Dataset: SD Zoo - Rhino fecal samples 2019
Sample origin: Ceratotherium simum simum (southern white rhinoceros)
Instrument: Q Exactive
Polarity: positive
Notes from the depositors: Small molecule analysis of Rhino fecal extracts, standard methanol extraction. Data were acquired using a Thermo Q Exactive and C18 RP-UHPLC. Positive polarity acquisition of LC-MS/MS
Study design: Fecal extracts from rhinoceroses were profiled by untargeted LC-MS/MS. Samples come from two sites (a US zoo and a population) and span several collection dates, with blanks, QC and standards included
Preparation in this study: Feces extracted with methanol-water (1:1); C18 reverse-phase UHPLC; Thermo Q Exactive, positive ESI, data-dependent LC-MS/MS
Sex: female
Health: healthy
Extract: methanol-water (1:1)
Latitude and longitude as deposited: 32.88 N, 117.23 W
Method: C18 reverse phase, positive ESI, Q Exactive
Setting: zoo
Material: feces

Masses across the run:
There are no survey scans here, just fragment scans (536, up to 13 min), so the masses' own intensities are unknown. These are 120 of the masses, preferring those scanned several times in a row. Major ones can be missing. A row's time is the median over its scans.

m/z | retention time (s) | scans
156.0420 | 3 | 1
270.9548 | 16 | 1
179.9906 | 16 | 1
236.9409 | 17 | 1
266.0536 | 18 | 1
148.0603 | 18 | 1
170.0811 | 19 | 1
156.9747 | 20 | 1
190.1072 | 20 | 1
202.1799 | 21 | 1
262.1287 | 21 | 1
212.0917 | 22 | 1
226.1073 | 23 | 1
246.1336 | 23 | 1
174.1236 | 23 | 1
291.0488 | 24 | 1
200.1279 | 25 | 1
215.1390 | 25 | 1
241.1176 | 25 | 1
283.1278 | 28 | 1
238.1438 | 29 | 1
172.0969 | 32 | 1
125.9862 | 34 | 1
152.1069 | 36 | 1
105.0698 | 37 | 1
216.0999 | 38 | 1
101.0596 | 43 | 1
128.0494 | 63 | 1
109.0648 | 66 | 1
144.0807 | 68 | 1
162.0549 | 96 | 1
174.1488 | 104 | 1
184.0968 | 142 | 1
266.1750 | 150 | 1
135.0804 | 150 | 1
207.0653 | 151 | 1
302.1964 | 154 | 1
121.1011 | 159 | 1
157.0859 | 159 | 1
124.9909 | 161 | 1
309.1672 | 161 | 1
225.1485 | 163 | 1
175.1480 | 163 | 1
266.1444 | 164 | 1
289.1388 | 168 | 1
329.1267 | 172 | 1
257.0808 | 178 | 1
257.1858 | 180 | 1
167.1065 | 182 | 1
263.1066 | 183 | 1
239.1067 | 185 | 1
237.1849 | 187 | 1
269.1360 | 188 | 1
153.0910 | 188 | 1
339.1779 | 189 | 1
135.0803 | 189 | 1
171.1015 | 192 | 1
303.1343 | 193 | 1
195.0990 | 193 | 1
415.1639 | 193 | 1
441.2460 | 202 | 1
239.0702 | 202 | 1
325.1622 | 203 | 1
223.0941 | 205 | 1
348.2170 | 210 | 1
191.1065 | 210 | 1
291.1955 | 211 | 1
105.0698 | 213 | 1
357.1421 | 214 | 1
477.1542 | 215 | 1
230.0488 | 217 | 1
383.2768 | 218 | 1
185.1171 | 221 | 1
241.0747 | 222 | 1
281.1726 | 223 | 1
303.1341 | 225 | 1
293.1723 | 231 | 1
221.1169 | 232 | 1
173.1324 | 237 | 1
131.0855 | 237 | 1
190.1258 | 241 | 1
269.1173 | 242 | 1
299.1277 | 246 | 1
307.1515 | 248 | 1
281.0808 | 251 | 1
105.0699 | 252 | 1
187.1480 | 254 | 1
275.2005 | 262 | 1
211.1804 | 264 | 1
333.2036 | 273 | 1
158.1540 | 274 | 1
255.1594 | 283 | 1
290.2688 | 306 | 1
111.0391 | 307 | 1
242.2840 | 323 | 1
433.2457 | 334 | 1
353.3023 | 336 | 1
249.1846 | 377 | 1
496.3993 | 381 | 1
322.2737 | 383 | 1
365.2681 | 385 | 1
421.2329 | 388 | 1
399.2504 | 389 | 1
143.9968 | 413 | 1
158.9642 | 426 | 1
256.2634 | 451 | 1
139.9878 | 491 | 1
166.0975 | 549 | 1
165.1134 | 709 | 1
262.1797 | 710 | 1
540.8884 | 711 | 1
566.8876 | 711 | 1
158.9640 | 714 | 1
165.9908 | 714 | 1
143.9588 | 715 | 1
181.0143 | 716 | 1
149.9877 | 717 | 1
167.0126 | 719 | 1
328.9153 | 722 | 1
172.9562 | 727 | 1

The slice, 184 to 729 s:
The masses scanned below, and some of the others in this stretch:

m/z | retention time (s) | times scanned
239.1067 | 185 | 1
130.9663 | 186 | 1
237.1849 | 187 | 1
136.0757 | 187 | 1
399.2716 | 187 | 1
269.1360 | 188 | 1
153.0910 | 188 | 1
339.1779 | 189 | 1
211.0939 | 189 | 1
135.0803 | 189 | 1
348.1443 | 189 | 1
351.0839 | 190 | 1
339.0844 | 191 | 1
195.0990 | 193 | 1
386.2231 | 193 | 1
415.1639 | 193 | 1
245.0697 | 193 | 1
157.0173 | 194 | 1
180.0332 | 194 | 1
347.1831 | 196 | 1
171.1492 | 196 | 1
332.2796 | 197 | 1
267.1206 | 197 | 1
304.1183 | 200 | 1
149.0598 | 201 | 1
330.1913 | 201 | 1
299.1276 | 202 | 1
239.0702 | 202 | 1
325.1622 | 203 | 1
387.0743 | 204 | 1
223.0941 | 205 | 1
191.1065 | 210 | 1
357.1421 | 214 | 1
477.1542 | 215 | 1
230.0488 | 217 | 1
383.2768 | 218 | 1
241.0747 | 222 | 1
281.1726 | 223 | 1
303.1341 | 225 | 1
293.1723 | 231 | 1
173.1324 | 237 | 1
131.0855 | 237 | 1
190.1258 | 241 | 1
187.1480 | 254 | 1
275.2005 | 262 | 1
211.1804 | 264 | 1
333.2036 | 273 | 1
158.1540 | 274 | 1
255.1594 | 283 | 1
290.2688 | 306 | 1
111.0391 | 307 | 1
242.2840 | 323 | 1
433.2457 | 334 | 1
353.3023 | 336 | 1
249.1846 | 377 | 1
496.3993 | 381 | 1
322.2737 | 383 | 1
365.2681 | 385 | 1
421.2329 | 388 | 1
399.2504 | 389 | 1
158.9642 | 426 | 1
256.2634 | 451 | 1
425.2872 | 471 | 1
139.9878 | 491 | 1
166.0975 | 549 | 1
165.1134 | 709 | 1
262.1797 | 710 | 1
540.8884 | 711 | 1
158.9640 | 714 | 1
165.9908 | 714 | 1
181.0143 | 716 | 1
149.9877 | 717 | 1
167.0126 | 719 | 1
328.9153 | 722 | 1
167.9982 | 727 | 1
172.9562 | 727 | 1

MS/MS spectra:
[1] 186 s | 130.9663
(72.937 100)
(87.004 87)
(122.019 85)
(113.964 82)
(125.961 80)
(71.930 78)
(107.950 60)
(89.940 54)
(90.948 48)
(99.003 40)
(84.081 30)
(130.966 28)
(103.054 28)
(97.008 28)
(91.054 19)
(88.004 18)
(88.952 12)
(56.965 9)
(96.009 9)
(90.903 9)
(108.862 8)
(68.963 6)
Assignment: Likely iron adduct ion: FeC2H5NO2+.

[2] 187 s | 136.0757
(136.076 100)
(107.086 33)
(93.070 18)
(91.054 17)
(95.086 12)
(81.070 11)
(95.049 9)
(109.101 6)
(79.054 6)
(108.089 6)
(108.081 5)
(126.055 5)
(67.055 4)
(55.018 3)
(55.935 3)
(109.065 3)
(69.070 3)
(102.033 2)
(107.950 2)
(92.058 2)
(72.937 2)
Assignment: The ion is C8H10NO+.
Assigned peaks:
- 55.018 = C3H3O+ (C5H7N lost)
- 67.055 = C5H7+ (C3H3NO lost)
- 69.070 = C5H9+ (C3HNO lost)
- 79.054 = C6H7+ (C2H3NO lost)
- 81.070 = C6H9+ (C2HNO lost)
- 91.054 = C7H7+ (CH3NO lost)
- 93.070 = C7H9+ (HNCO lost)
- 95.049 = C6H7O+ (C2H3N lost)
- 102.033 = C7H4N+
- 108.081 = C7H10N+ (CO lost)
- 109.065 = C7H9O+ (HCN lost)
- 136.076 = C8H10NO+ precursor

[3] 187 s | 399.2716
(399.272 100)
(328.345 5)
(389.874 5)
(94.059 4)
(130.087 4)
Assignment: Best ion formula, uncertain: C20H40NaO6+. A better scan would help confirm this.

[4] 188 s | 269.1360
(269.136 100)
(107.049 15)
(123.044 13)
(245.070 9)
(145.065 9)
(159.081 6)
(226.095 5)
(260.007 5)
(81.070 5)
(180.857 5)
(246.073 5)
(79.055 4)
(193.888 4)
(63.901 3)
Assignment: Best ion formula, uncertain: C12H22NaO5+. Another ion of the same compound would help confirm this.
Assigned peaks:
- 79.055 = C6H7+
- 81.070 = C6H9+ (C6H13NaO5 lost)
- 107.049 = C7H7O+
- 123.044 = C7H7O2+
- 145.065 = C10H9O+
- 159.081 = C11H11O+
- 269.136 = C12H22NaO5+ precursor

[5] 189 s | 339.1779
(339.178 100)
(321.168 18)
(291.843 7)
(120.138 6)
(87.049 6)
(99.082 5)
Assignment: Best ion formula, uncertain: C16H28NaO6+.

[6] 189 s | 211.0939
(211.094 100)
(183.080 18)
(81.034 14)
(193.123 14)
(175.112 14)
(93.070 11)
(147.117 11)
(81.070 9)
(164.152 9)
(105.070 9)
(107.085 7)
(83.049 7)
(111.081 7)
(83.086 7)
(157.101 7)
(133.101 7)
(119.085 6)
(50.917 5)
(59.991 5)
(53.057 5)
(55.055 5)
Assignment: Ion C9H16NaO4+, likely [M+Na]+ of C9H16O4; structure open.

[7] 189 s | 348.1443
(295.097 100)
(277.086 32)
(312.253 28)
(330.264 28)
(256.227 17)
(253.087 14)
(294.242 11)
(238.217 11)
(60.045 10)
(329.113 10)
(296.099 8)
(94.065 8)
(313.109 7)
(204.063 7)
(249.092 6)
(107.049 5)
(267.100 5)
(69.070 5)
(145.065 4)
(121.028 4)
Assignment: Ion C18H22NO6+, likely [M+NH4]+ of C18H18O6; structure open.
Candidates for C18H18O6 [M+NH4]+, with the chance of each:
- O=C(O)CCc1ccc(O)c(-c2cc(CCC(=O)O)ccc2O)c1: 12%
- something else: 88%
Assigned peaks:
- 69.070 = C5H9+
- 107.049 = C7H7O+
- 121.028 = C7H5O2+
- 145.065 = C10H9O+
- 249.092 = C17H13O2+
- 253.087 = C16H13O3+
- 277.086 = C18H13O3+
- 295.097 = C18H15O4+ (2 H2O + NH3 lost)

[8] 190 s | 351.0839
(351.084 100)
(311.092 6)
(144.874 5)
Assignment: Best ion formula, uncertain: C18H16NaO6+. A better scan would help confirm this.
Assigned peaks:
- 311.092 = C18H15O5+ (HNaO lost)
- 351.084 = C18H16NaO6+ precursor

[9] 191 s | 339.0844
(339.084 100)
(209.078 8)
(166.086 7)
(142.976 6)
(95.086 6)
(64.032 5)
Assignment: Best ion formula, uncertain: C17H16NaO6+. A better scan would help confirm this.

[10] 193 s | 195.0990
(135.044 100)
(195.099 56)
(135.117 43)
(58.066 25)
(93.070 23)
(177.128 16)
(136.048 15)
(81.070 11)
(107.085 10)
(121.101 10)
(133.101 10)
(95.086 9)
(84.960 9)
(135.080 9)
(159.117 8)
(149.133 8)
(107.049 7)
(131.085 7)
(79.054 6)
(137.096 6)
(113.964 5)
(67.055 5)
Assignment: Best ion formula, uncertain: C9H16NaO3+. This spectrum alone may not be enough to confirm it.

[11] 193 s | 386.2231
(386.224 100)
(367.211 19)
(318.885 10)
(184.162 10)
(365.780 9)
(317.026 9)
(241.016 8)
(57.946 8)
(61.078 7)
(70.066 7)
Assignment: Best ion formula, uncertain: C25H28N3O+. A better scan would help confirm this.

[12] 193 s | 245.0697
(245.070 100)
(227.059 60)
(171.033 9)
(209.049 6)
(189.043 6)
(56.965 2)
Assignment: Reads as metal adduct ion.

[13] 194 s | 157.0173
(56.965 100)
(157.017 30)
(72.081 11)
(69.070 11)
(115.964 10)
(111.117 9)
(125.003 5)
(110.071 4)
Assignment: Reads as inorganic or metal-containing ion.

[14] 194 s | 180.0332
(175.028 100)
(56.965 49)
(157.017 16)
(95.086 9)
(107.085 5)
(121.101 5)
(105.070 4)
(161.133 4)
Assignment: Likely calcium adduct ion: CaC7H10NO2+.

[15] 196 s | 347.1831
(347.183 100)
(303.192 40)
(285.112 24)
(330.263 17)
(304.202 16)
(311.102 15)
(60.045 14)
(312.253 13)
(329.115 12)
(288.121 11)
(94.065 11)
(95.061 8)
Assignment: Best ion formula, uncertain: C18H28NaO5+. Another ion of the same compound would help confirm this.

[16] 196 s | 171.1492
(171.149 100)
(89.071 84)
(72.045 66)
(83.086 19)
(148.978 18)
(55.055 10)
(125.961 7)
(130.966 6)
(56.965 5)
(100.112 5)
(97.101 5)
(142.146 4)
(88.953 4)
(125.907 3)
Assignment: Ion C9H19N2O+, likely [M+H]+ of C9H18N2O; structure open.
Candidates for C9H18N2O [M+H]+, with the chance of each:
- 3-Cyclohexyl-1,1-dimethylurea, CN(C)C(=O)NC1CCCCC1: 27%
- something else: 73%
Assigned peaks:
- 55.055 = C4H7+ (C5H12N2O lost)
- 72.045 = C3H6NO+ (C6H13N lost)
- 83.086 = C6H11+ (C3H8N2O lost)
- 89.071 = C3H9N2O+ (C6H10 lost)
- 97.101 = C7H13+ (C2H6N2O lost)
- 100.112 = C6H14N+ (C3H5NO lost)
- 171.149 = C9H19N2O+ precursor

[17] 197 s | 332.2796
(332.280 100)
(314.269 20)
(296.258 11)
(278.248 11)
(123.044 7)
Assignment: Ion C18H38NO4+, likely [M+H]+ of C18H37NO4; structure open.
Candidates for C18H37NO4 [M+H]+, with the chance of each:
- CCCCCCCCCCCCC(O)C1NC(CO)C(O)C1O: 37%
- batzellaside A, CCCCCCCCCCC(O)CC1CC(O)C(O)C(CO)N1: 7%
- Simplifungin, CCCCCCC(O)CCCCCCCCC(O)C(N)C(=O)O: 5%
- something else: 51%
Assigned peaks:
- 123.044 = C7H7O2+
- 278.248 = C18H32NO+ (3 H2O lost)
- 296.258 = C18H34NO2+ (2 H2O lost)
- 314.269 = C18H36NO3+ (H2O lost)
- 332.280 = C18H38NO4+ precursor

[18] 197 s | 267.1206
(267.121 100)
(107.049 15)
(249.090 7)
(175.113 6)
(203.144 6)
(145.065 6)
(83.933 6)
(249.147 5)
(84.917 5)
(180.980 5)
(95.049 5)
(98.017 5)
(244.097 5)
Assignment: Best ion formula, uncertain: C12H20NaO5+. Another ion of the same compound would help confirm this.

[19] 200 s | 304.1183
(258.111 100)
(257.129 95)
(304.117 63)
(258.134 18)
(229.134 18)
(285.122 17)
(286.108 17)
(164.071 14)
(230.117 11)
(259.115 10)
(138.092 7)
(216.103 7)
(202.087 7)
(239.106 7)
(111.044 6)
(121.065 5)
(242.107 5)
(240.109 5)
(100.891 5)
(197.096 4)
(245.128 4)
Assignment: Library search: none. Formula: undetermined. Losses from the precursor: H2O to 286.108, C2H2O3 to 230.117. Small ions: 138.092 C8H12NO+, 121.065 C8H9O+, 111.044 C6H7O2+.

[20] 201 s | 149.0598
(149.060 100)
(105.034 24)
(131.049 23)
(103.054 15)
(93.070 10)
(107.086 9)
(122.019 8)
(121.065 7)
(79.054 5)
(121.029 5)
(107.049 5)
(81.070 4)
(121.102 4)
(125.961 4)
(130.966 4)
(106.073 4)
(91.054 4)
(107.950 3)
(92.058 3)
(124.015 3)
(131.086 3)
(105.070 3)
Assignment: Ion C9H9O2+, likely [M+H]+ of C9H8O2; structure open.
Candidates for C9H8O2 [M+H]+, with the chance of each:
- spiro[4.4]nona-2,7-diene-4,9-dione, O=C1C=CCC12CC=CC2=O: 9%
- 6,8a-dihydrochromen-4-one, O=C1C=COC2C=CCC=C12: 8%
- something else: 83%
Assigned peaks:
- 79.054 = C6H7+ (C3H2O2 lost)
- 91.054 = C7H7+ (C2H2O2 lost)
- 93.070 = C7H9+ (C2O2 lost)
- 103.054 = C8H7+ (CH2O2 lost)
- 105.034 = C7H5O+ (C2H4O lost)
- 105.070 = C8H9+ (CO2 lost)
- 107.049 = C7H7O+ (C2H2O lost)
- 121.029 = C7H5O2+ (C2H4 lost)
- 121.065 = C8H9O+ (CO lost)
- 131.049 = C9H7O+ (H2O lost)
- 149.060 = C9H9O2+ precursor

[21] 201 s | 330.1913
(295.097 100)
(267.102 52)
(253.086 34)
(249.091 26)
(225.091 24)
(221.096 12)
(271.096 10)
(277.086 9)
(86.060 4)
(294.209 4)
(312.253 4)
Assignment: The ion is C16H28NO6+. A better scan would help confirm this. Much of the strong signal is not assigned to this ion.

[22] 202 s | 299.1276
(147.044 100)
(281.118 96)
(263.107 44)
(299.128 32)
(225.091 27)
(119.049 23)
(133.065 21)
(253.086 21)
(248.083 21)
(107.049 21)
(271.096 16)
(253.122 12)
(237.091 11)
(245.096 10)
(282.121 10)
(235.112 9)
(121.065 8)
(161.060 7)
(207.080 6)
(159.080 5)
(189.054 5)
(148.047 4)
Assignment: [M+H]+ of C18H18O4, probably Enterolactone, O=C1OCC(Cc2cccc(O)c2)C1Cc1cccc(O)c1.
Candidates for C18H18O4 [M+H]+, with the chance of each:
- Enterolactone, O=C1OCC(Cc2cccc(O)c2)C1Cc1cccc(O)c1: 74%
- something else: 26%
Assigned peaks:
- 107.049 = C7H7O+ (*Cc1cccc(O)c1)
- 119.049 = C8H7O+ (C10H12O3 lost)
- 121.065 = C8H9O+ (C10H10O3 lost)
- 133.065 = C9H9O+ (C9H10O3 lost)
- 147.044 = C9H7O2+ (C9H12O2 lost)
- 159.080 = C11H11O+ (C7H8O3 lost)
- 161.060 = C10H9O2+ (C8H10O2 lost)
- 189.054 = C11H9O3+ (C7H10O lost)
- 207.080 = C15H11O+ (C3H8O3 lost)
- 225.091 = C15H13O2+ (C3H6O2 lost)
- 235.112 = C17H15O+ (CH2O2 + H2O lost)
- 237.091 = C16H13O2+ (C2H6O2 lost)
- 245.096 = C18H13O+ (3 H2O lost)
- 248.083 = C17H12O2+•
- 253.086 = C16H13O3+ (C2H6O lost)
- 253.122 = C17H17O2+ (CH2O2 lost)
- 263.107 = C18H15O2+ (2 H2O lost)
- 271.096 = C16H15O4+ (C2H4 lost)
- 281.118 = C18H17O3+ (H2O lost)
- 299.128 = C18H19O4+ precursor

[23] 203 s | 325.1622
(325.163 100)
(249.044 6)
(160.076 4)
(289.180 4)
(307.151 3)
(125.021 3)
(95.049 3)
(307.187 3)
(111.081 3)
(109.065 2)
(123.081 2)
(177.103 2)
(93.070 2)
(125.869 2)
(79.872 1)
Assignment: Best ion formula, uncertain: C15H26NaO6+. A better scan would help confirm this.

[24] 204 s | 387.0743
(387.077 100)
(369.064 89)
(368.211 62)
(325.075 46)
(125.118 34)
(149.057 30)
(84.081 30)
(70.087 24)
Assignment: Best ion formula, uncertain: C19H16ClN2O5+.
Candidates for C19H15ClN2O5 [M+H]+, with the chance of each:
- COc1ccc(OC)c(N2C(=O)C3ON=C(c4ccccc4Cl)C3C2=O)c1: 30%
- something else: 70%
Assigned peaks:
- 84.081 = C5H10N+
- 325.075 = C18H14ClN2O2+ (CH2O3 lost)
- 369.064 = C19H14ClN2O4+ (H2O lost)
- 387.077 = C19H16ClN2O5+ precursor

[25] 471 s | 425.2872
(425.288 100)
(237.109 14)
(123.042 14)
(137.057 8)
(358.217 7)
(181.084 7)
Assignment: Ion C22H42NaO6+, likely [M+Na]+ of C22H42O6; structure open.
Candidates for C22H42O6 [M+Na]+, with the chance of each:
- Span 40, CCCCCCCCCCCCCCCC(=O)OCC(O)C1OCC(O)C1O: 22%
- Triethylene glycol bis(2-ethylhexanoate), CCCCC(CC)C(=O)OCCOCCOCCOC(=O)C(CC)CCCC: 10%
- something else: 68%
Assigned peaks:
- 123.042 = C5H8NaO2+
- 137.057 = C6H10NaO2+
- 181.084 = C8H14NaO3+
- 237.109 = C11H18NaO4+ (C11H24O2 lost)
- 425.288 = C22H42NaO6+ precursor

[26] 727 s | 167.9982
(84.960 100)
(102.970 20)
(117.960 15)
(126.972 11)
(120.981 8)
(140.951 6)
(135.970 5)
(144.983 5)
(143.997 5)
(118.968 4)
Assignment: Reads as inorganic or metal-containing ion.

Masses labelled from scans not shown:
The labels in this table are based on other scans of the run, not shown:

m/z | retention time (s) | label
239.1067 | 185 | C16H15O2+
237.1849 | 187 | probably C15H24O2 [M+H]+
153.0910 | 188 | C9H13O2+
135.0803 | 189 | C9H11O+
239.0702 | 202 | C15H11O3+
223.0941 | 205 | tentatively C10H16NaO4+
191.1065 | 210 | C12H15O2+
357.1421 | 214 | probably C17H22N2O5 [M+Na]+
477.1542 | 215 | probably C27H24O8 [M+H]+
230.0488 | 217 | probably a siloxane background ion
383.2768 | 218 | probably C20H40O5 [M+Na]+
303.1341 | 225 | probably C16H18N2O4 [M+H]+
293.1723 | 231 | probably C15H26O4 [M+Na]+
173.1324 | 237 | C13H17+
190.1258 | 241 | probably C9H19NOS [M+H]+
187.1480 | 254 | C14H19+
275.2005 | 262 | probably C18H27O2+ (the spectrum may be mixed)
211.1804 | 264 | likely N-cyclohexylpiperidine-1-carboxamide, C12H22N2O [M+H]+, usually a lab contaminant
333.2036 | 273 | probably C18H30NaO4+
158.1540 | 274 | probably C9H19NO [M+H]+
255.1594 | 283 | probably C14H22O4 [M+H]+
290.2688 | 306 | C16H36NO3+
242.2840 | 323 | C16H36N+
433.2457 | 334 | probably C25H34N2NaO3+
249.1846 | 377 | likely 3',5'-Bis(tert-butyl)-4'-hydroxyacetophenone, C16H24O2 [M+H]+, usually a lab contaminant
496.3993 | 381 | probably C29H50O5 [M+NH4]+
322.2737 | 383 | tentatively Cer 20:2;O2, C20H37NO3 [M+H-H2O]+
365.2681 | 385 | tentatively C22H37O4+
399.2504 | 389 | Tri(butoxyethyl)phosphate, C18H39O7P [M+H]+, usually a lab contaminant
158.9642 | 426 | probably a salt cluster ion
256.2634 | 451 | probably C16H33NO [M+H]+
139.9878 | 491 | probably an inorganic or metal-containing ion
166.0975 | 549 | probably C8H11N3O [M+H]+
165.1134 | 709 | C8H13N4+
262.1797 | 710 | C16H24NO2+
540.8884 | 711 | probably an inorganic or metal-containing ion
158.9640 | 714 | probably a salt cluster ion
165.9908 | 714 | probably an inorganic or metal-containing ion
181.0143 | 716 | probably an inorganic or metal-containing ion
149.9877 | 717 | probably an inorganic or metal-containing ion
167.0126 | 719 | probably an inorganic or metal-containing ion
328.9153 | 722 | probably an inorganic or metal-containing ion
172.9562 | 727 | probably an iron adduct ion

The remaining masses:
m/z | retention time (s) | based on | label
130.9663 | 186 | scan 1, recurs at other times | probably an iron adduct ion (perhaps background, or a peak's tail)
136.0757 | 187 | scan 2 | C8H10NO+
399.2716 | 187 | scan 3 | tentatively C20H40NaO6+
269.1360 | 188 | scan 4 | tentatively C12H22NaO5+
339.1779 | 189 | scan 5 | tentatively C16H28NaO6+
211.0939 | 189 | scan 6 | probably C9H16O4 [M+Na]+
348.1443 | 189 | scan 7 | probably C18H18O6 [M+NH4]+
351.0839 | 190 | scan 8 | tentatively C18H16NaO6+
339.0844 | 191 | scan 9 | tentatively C17H16NaO6+
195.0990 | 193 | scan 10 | tentatively C9H16NaO3+
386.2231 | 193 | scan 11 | tentatively C25H28N3O+
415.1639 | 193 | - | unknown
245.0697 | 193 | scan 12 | probably a metal adduct ion
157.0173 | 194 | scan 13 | probably an inorganic or metal-containing ion
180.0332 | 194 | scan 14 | probably a calcium adduct ion
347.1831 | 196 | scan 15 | tentatively C18H28NaO5+
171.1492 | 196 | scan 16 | probably C9H18N2O [M+H]+
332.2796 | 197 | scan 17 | probably C18H37NO4 [M+H]+
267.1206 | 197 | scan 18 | tentatively C12H20NaO5+
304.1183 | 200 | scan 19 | unknown
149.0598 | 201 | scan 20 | probably C9H8O2 [M+H]+
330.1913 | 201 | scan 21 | probably C16H28NO6+ (the spectrum may be mixed)
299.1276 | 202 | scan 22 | likely Enterolactone, C18H18O4 [M+H]+
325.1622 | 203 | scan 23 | tentatively C15H26NaO6+
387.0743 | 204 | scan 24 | tentatively C19H16ClN2O5+
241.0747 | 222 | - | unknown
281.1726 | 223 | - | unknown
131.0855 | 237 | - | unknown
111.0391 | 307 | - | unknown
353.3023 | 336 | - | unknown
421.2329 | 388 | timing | probably [M+Na]+ of the molecule that gives 399.2504 (Tri(butoxyethyl)phosphate), usually a lab contaminant
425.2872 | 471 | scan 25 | probably C22H42O6 [M+Na]+
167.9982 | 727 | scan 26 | probably an inorganic or metal-containing ion

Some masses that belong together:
- At 389 s, 2 masses probably come from one molecule, Tri(butoxyethyl)phosphate (C18H39O7P), usually a lab contaminant: 399.2504 [M+H]+ and 421.2329 [M+Na]+.